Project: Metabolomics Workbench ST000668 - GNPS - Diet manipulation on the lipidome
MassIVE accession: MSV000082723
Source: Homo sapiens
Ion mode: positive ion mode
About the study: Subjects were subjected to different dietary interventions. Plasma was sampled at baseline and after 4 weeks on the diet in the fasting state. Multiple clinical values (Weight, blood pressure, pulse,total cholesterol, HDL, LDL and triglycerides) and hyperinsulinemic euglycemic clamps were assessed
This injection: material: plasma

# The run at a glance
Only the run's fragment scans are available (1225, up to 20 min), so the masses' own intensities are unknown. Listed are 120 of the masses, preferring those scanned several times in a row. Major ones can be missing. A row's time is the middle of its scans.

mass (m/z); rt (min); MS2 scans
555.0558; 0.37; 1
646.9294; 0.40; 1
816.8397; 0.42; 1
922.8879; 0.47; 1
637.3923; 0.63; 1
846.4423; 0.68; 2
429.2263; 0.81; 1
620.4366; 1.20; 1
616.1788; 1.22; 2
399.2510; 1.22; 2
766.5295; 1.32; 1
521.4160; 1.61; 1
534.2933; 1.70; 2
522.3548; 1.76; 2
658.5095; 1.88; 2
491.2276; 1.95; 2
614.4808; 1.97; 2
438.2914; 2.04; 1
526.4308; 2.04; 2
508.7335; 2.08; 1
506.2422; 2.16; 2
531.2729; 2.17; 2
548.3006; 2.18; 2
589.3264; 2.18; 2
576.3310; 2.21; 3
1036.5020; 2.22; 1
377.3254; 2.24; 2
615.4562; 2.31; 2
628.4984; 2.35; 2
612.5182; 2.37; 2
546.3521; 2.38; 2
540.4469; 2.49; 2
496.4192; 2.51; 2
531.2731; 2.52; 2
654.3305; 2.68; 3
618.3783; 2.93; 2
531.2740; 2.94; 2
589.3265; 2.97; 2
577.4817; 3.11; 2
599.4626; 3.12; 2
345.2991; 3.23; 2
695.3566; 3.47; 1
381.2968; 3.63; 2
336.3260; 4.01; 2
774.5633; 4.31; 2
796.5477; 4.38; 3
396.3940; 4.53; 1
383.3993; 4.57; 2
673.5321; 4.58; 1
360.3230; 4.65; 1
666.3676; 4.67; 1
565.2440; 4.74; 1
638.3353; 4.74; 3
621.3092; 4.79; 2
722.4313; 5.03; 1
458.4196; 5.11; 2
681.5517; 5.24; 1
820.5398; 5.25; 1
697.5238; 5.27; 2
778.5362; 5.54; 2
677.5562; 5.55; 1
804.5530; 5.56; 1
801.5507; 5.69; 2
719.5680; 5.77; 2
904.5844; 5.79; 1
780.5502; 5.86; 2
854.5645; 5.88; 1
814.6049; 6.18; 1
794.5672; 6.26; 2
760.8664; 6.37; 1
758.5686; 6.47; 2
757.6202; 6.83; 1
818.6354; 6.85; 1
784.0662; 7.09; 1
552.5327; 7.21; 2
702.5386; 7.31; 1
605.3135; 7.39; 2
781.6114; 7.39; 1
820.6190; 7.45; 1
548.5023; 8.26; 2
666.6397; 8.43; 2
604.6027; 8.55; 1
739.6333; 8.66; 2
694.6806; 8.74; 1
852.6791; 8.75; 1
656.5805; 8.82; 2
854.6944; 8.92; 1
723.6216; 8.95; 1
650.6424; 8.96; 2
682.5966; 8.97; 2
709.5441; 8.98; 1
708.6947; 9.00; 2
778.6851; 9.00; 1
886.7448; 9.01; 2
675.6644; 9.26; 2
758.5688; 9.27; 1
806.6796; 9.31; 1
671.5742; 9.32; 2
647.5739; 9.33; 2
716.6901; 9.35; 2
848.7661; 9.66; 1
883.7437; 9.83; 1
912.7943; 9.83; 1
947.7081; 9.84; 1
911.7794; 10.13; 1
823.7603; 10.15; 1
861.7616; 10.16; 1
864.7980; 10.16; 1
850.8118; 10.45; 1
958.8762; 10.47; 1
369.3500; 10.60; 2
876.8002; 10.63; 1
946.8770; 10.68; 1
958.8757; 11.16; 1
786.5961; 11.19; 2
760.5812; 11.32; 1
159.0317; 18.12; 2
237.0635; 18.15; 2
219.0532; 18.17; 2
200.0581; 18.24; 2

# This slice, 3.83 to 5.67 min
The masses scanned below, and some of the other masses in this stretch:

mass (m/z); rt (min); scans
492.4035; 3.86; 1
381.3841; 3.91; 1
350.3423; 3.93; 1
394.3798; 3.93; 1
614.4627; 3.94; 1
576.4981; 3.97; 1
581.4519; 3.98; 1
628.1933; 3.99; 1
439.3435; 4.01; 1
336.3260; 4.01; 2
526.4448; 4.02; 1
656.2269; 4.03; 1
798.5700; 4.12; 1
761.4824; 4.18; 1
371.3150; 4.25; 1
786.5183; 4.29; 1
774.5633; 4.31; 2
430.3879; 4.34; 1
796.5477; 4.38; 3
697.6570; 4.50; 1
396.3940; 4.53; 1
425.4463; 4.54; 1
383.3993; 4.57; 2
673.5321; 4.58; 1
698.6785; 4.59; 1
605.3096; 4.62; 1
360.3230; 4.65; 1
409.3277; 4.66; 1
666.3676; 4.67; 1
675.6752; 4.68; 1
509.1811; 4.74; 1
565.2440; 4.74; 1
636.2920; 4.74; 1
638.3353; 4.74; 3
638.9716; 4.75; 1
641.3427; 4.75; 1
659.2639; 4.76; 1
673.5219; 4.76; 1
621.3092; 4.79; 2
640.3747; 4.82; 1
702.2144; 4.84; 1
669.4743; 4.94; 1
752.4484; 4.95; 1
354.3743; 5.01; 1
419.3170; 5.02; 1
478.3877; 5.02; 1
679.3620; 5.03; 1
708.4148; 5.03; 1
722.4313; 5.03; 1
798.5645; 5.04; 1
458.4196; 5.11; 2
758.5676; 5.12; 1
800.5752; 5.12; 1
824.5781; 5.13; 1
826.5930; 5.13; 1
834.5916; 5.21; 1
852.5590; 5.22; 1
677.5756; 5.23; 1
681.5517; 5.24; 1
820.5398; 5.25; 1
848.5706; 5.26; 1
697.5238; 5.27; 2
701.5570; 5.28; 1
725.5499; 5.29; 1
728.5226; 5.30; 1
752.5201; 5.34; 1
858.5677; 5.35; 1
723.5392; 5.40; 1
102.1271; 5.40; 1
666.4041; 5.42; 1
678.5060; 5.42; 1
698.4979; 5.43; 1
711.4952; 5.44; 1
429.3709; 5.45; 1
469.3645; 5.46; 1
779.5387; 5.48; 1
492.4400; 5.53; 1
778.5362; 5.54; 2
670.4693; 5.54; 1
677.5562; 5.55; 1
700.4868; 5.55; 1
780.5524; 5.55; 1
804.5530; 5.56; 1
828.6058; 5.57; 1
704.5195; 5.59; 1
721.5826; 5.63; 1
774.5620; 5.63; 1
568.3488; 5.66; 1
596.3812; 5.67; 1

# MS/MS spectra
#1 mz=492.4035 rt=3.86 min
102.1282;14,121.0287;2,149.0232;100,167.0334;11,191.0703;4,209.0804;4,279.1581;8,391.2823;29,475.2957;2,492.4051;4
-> Tentative composition C30H54NO4+. A better scan would help confirm this.
Fragment ions: 492.4051 C30H54NO4+ precursor; 391.2823 C24H39O4+ (C6H15N lost); 279.1581 C16H23O4+; 209.0804 C11H13O4+; 191.0703 C11H11O3+; 167.0334 C8H7O4+; 149.0232 C8H5O3+; 102.1282 C6H16N+

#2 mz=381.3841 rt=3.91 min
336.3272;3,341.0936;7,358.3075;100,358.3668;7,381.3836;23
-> Tentative composition C24H49N2O+. A better scan would help confirm this.

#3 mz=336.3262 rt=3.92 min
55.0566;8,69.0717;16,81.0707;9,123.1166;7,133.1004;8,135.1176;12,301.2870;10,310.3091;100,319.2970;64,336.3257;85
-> The ion is C22H42NO+. A better scan would help confirm this.
Fragment ions: 336.3257 C22H42NO+ precursor; 310.3091 C20H40NO+ (C2H2 lost); 301.2870 C22H37+ (H2O + NH3 lost); 135.1176 C10H15+; 133.1004 C10H13+; 123.1166 C9H15+; 81.0707 C6H9+

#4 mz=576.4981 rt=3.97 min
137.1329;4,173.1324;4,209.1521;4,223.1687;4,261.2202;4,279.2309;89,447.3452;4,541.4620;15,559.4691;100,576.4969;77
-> The ion is C36H66NO4+.
Fragment ions: 576.4969 C36H66NO4+ precursor; 559.4691 C36H63O4+ (NH3 lost); 541.4620 C36H61O3+ (H2O + NH3 lost); 279.2309 C18H31O2+; 209.1521 C13H21O2+; 173.1324 C13H17+; 137.1329 C10H17+

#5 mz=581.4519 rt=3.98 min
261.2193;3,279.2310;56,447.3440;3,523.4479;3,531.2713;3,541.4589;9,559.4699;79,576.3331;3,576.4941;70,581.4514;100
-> Tentative composition C36H62NaO4+. Another ion of the same compound would help confirm this.

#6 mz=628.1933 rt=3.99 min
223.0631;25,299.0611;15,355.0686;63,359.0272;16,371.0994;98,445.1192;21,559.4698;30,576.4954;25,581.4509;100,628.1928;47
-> Likely siloxane background ion. A better scan would help confirm this.

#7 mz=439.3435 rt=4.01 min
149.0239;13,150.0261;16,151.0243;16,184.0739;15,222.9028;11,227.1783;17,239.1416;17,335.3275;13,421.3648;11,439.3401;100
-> Unknown.

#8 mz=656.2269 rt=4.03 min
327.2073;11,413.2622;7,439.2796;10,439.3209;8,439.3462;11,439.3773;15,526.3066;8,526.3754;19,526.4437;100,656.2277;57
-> Likely siloxane background ion. A better scan would help confirm this.

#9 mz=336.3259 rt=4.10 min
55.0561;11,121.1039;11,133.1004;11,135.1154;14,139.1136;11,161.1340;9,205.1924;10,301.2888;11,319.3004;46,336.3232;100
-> Tentative composition C22H42NO+.

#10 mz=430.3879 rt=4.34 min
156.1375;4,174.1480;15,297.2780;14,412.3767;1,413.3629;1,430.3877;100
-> Ion C25H52NO4+, likely [M+H]+ of C25H51NO4; structure open.
Candidates for C25H51NO4 [M+H]+, with the chance of each: 0.17 CCCCCCCCCCCCCCCC(=O)OC(C)CN(CC(C)O)CC(C)O (in silico); 0.83 not listed
Fragment ions: 430.3877 C25H52NO4+ precursor; 413.3629 C25H49O4+ (NH3 lost); 412.3767 C25H50NO3+ (H2O lost); 297.2780 C19H37O2+ (C6H15NO2 lost); 174.1480 C9H20NO2+; 156.1375 C9H18NO+

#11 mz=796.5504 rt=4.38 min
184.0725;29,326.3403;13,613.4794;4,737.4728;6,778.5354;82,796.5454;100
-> Tentative composition C44H79NO9P+.
Fragment ions: 796.5454 C44H79NO9P+ precursor; 778.5354 C44H77NO8P+ (H2O lost); 737.4728 C41H70O9P+ (C3H9N lost); 326.3403 C21H44NO+; 184.0725 C5H15NO4P+

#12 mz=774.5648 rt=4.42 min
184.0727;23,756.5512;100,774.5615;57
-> Probably PC 34:2;O, C42H80NO9P, as [M+H]+.
Fragment ions: 774.5615 C42H81NO9P+ precursor; 756.5512 C42H79NO8P+ (H2O lost); 184.0727 C5H15NO4P+

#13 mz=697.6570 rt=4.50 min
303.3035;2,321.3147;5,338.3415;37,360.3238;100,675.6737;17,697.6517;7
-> The ion is C44H86N2NaO2+.
Fragment ions: 697.6517 C44H86N2NaO2+ precursor; 338.3415 C22H44NO+

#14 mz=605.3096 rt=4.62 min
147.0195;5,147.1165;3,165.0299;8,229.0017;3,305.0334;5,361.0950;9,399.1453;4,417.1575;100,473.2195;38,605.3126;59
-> Ion C33H51O6P2+, likely [M+H]+ of C33H50O6P2; structure open.
Fragment ions: 605.3126 C33H51O6P2+ precursor; 473.2195 C23H39O6P2+ (C10H12 lost); 417.1575 C19H31O6P2+ (C14H20 lost); 361.0950 C15H23O6P2+; 305.0334 C11H15O6P2+; 147.0195 C5H8O3P+

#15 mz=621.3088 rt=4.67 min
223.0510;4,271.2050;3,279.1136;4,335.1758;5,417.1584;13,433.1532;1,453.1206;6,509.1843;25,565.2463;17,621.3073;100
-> Ion C33H51O7P2+, likely [M+H]+ of C33H50O7P2; structure open.
Fragment ions: 621.3073 C33H51O7P2+ precursor; 565.2463 C29H43O7P2+ (C4H8 lost); 509.1843 C25H35O7P2+ (C8H16 lost); 453.1206 C21H27O7P2+ (C12H24 lost); 433.1532 C19H31O7P2+ (C14H20 lost); 417.1584 C19H31O6P2+; 271.2050 C19H27O+; 223.0510 C11H12O3P+

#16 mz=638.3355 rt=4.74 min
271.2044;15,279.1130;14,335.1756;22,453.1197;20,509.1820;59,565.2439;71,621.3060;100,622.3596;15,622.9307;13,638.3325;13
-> Elutes with scan 15, and together they fit one molecule, C33H50O7P2, as [M+H]+ there and [M+NH4]+ here. So this ion is probably C33H54NO7P2+.
Candidates for C33H50O7P2 [M+NH4]+, with the chance of each: 0.39 CC(C)(C)c1ccc(OP2OCC3(CO2)COP(=O)(Oc2ccc(C(C)(C)C)cc2C(C)(C)C)OC3)c(C(C)(C)C)c1; 0.61 not listed
Fragment ions: 638.3325 C33H54NO7P2+ precursor; 621.3060 C33H51O7P2+ (NH3 lost); 565.2439 C29H43O7P2+ (C4H11N lost); 509.1820 C25H35O7P2+ (C8H19N lost); 453.1197 C21H27O7P2+ (C12H27N lost); 271.2044 C19H27O+

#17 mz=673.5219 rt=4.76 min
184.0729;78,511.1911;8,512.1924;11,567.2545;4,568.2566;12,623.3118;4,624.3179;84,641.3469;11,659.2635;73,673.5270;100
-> Fragments are those of a sphingomyelin. Mass fits SM 32:2;O2, C37H73N2O6P, as [M+H]+.
Fragment ions: 673.5270 C37H74N2O6P+ precursor; 184.0729 C5H15NO4P+

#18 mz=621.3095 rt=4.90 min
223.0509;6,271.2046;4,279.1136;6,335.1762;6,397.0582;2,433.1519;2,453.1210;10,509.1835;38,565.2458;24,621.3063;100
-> Ion C33H51O7P2+, likely [M+H]+ of C33H50O7P2; structure open.
Fragment ions: 621.3063 C33H51O7P2+ precursor; 565.2458 C29H43O7P2+ (C4H8 lost); 509.1835 C25H35O7P2+ (C8H16 lost); 453.1210 C21H27O7P2+ (C12H24 lost); 433.1519 C19H31O7P2+ (C14H20 lost); 397.0582 C17H19O7P2+; 271.2046 C19H27O+; 223.0509 C11H12O3P+

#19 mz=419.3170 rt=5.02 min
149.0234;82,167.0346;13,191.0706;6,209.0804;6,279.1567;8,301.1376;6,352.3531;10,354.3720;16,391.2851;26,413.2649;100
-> The ion is C26H43O4+.
Fragment ions: 391.2851 C24H39O4+ (C2H4 lost); 209.0804 C11H13O4+; 191.0706 C11H11O3+; 167.0346 C8H7O4+; 149.0234 C8H5O3+

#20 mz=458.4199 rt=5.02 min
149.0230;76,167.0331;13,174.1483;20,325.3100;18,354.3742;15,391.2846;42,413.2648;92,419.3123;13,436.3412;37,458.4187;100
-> The ion is C27H56NO4+. A better scan would help confirm this.

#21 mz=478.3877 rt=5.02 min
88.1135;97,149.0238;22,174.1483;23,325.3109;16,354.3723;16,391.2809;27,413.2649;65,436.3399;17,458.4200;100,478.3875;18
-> The ion is C29H52NO4+. A better scan would help confirm this.

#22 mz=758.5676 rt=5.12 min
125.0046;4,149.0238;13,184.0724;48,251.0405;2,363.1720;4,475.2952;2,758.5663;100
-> [M+H]+ of PC 34:2, C42H80NO8P (rule-based lipid annotation). Sum composition; the individual chains are not resolved.
Fragment ions: 758.5663 C42H81NO8P+ precursor; 184.0724 C5H15NO4P+; 149.0238 C8H5O3+

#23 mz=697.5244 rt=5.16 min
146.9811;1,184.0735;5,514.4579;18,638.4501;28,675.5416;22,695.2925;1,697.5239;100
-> [M+Na]+ of SM 32:1;O2, C37H75N2O6P.
Fragment ions: 697.5239 C37H75N2NaO6P+ precursor; 638.4501 C34H66NNaO6P+ (C3H9N lost)

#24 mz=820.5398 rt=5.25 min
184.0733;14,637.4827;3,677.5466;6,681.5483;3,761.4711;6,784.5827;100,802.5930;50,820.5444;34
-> Tentative composition C46H79NO9P+. A better scan would help confirm this. Much of the strong signal is not assigned to this ion.

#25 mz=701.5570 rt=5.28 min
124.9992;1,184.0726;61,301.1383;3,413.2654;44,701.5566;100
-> sphingomyelin; SM 34:2;O2; C39H77N2O6P; [M+H]+. Only the total of carbons and double bonds is known.
Fragment ions: 701.5566 C39H78N2O6P+ precursor; 184.0726 C5H15NO4P+

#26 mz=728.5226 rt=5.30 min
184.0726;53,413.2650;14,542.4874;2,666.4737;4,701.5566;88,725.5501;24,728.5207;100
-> PC 32:3, C40H74NO8P, [M+H]+; phosphatidylcholine by its class-specific fragments.
Fragment ions: 728.5207 C40H75NO8P+ precursor; 413.2650 C19H42O7P+; 184.0726 C5H15NO4P+

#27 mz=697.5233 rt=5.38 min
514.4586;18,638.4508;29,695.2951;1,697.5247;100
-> [M+Na]+ of SM 32:1;O2, C37H75N2O6P.
Fragment ions: 697.5247 C37H75N2NaO6P+ precursor; 638.4508 C34H66NNaO6P+ (C3H9N lost)

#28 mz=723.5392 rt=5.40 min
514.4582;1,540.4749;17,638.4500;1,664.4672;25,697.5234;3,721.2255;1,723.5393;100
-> Ion C39H77N2NaO6P+, likely [M+Na]+ of C39H77N2O6P; structure open. Likely class: Sphingolipids.
Fragment ions: 723.5393 C39H77N2NaO6P+ precursor; 664.4672 C36H68NNaO6P+ (C3H9N lost)

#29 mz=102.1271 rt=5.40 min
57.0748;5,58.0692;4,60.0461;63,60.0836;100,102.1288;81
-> Tentative composition C6H16N+. Much of the strong signal is not assigned to this ion.

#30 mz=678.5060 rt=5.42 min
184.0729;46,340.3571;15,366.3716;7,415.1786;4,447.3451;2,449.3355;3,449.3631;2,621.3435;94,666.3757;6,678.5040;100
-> The ion is C36H73NO8P+. A better scan would help confirm this.

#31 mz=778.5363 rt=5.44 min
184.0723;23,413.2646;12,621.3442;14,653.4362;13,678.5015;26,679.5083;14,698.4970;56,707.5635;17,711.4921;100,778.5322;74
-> Tentative composition C44H77NO8P+.
Fragment ions: 778.5322 C44H77NO8P+ precursor; 711.4921 C40H72O8P+ (C4H5N lost); 413.2646 C19H42O7P+; 184.0723 C5H15NO4P+

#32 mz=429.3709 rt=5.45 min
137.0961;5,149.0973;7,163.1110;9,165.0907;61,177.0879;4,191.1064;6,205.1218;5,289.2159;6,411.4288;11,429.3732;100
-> The ion is C29H49O2+.
Fragment ions: 429.3732 C29H49O2+ precursor; 289.2159 C19H29O2+ (C10H20 lost); 205.1218 C13H17O2+; 191.1064 C12H15O2+; 165.0907 C10H13O2+; 163.1110 C11H15O+; 137.0961 C9H13O+

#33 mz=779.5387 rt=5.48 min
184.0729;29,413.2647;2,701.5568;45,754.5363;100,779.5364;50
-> Tentative composition C44H77NO8P+. The selected precursor is its M+1 isotope peak.

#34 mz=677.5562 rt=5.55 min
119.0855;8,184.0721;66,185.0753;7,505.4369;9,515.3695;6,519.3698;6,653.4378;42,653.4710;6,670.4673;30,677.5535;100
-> [M+H]+ of SM 32:0;O2, C37H77N2O6P (rule-based lipid annotation).
Fragment ions: 677.5535 C37H78N2O6P+ precursor; 505.4369 C29H62O4P+ (C8H16N2O2 lost); 184.0721 C5H15NO4P+; 119.0855 C9H11+

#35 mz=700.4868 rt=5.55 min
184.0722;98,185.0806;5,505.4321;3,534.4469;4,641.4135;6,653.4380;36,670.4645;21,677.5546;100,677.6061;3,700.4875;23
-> Tentative composition C38H71NO8P+.
Fragment ions: 700.4875 C38H71NO8P+ precursor; 653.4380 C36H64NO7P+•; 641.4135 C35H62O8P+ (C3H9N lost); 185.0806 C9H13O4+; 184.0722 C5H15NO4P+

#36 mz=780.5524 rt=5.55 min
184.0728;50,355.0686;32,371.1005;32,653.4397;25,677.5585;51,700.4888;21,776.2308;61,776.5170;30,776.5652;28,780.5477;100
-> Tentative composition C44H79NO8P+.

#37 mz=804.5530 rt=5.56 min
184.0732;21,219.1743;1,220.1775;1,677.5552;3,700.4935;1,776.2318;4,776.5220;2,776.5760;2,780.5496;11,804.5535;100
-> [M+H]+ of PC 38:7, C46H78NO8P (rule-based lipid annotation).
Fragment ions: 804.5535 C46H79NO8P+ precursor; 776.5220 C44H75NO8P+ (C2H4 lost); 219.1743 C15H23O+; 184.0732 C5H15NO4P+

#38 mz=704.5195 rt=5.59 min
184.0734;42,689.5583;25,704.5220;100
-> [M+H]+ of PC 30:1, C38H74NO8P.
Fragment ions: 704.5220 C38H75NO8P+ precursor; 184.0734 C5H15NO4P+

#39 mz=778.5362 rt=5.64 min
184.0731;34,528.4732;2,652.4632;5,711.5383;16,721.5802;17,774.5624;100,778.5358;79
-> The ion is C44H77NO8P+.

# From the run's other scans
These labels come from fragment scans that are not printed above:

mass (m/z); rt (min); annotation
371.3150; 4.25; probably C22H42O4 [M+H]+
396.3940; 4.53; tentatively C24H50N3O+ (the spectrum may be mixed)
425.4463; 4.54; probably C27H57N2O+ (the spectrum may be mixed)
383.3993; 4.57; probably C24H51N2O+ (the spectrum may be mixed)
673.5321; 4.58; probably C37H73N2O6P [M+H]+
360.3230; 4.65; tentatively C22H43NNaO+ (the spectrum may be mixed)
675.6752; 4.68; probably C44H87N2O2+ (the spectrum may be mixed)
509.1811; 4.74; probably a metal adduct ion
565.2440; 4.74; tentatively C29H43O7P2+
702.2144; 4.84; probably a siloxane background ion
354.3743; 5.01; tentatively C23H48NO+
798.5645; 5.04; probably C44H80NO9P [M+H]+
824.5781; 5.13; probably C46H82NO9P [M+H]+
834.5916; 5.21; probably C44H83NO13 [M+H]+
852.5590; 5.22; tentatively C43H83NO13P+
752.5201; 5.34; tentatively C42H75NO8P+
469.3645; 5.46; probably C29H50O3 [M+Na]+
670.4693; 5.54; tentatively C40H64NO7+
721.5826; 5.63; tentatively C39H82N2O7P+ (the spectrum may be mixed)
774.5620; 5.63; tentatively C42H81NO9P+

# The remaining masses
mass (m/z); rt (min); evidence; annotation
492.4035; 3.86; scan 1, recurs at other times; tentatively C30H54NO4+ (perhaps background, or a peak's tail)
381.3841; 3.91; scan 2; tentatively C24H49N2O+
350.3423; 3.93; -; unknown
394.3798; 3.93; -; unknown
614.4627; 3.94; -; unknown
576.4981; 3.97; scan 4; C36H66NO4+
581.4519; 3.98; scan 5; tentatively C36H62NaO4+
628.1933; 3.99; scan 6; probably a siloxane background ion
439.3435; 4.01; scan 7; unknown
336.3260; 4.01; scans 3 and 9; probably C22H42NO+
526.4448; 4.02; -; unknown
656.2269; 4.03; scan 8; probably a siloxane background ion
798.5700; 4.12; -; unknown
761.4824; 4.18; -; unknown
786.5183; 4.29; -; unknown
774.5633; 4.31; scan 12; likely PC 34:2;O, C42H80NO9P [M+H]+
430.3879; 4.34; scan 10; probably C25H51NO4 [M+H]+
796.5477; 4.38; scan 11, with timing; tentatively C44H79NO9P+, though it may just be [M+Na]+ of the molecule that gives 774.5633 (likely PC 34:2;O)
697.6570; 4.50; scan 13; C44H86N2NaO2+
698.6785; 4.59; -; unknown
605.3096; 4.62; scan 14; probably C33H50O6P2 [M+H]+
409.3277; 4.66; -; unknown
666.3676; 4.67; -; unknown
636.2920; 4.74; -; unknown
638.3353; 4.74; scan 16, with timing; probably [M+NH4]+ of the molecule that gives 621.3092 (C33H50O7P2)
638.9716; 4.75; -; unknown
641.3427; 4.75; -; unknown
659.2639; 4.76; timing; probably [M+K]+ of the molecule that gives 621.3092 (C33H50O7P2)
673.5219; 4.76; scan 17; SM 32:2;O2, C37H73N2O6P [M+H]+
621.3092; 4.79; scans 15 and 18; probably C33H50O7P2 [M+H]+
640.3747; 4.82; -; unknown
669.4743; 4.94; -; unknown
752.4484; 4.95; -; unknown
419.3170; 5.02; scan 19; C26H43O4+
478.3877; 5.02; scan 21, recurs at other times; probably C29H52NO4+ (perhaps background, or a peak's tail)
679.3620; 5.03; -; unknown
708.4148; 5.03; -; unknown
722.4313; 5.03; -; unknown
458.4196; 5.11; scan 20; probably C27H56NO4+
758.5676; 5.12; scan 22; PC 34:2, C42H80NO8P [M+H]+
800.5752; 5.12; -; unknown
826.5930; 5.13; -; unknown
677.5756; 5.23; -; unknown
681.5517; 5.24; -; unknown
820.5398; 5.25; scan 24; tentatively C46H79NO9P+ (the spectrum may be mixed)
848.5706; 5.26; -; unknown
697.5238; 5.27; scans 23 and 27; SM 32:1;O2, C37H75N2O6P [M+Na]+
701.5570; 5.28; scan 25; SM 34:2;O2, C39H77N2O6P [M+H]+
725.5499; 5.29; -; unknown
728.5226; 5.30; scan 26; PC 32:3, C40H74NO8P [M+H]+
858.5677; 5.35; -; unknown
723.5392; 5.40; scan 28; probably C39H77N2O6P [M+Na]+
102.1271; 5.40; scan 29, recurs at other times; tentatively C6H16N+ (the spectrum may be mixed) (perhaps background, or a peak's tail)
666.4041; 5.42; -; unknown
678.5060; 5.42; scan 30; probably C36H73NO8P+
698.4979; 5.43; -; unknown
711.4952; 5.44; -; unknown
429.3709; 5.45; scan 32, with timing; probably [M+H-H2O]+ of the molecule that gives 469.3645 (C29H50O3)
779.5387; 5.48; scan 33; perhaps an isotope peak of C44H77NO8P+
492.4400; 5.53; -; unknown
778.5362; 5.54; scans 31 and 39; tentatively C44H77NO8P+
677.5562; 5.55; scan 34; SM 32:0;O2, C37H77N2O6P [M+H]+
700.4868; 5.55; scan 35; tentatively C38H71NO8P+
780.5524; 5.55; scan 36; tentatively C44H79NO8P+
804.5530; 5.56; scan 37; PC 38:7, C46H78NO8P [M+H]+
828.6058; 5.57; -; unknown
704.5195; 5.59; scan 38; PC 30:1, C38H74NO8P [M+H]+
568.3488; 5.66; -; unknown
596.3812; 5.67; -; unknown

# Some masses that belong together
- At 4.79 min, 3 masses probably come from one molecule, C33H50O7P2: 621.3092 [M+H]+, 638.3353 [M+NH4]+ and 659.2639 [M+K]+.
- At 5.46 min, 2 masses probably come from one molecule, C29H50O3: 469.3645 [M+Na]+ and 429.3709 [M+H-H2O]+.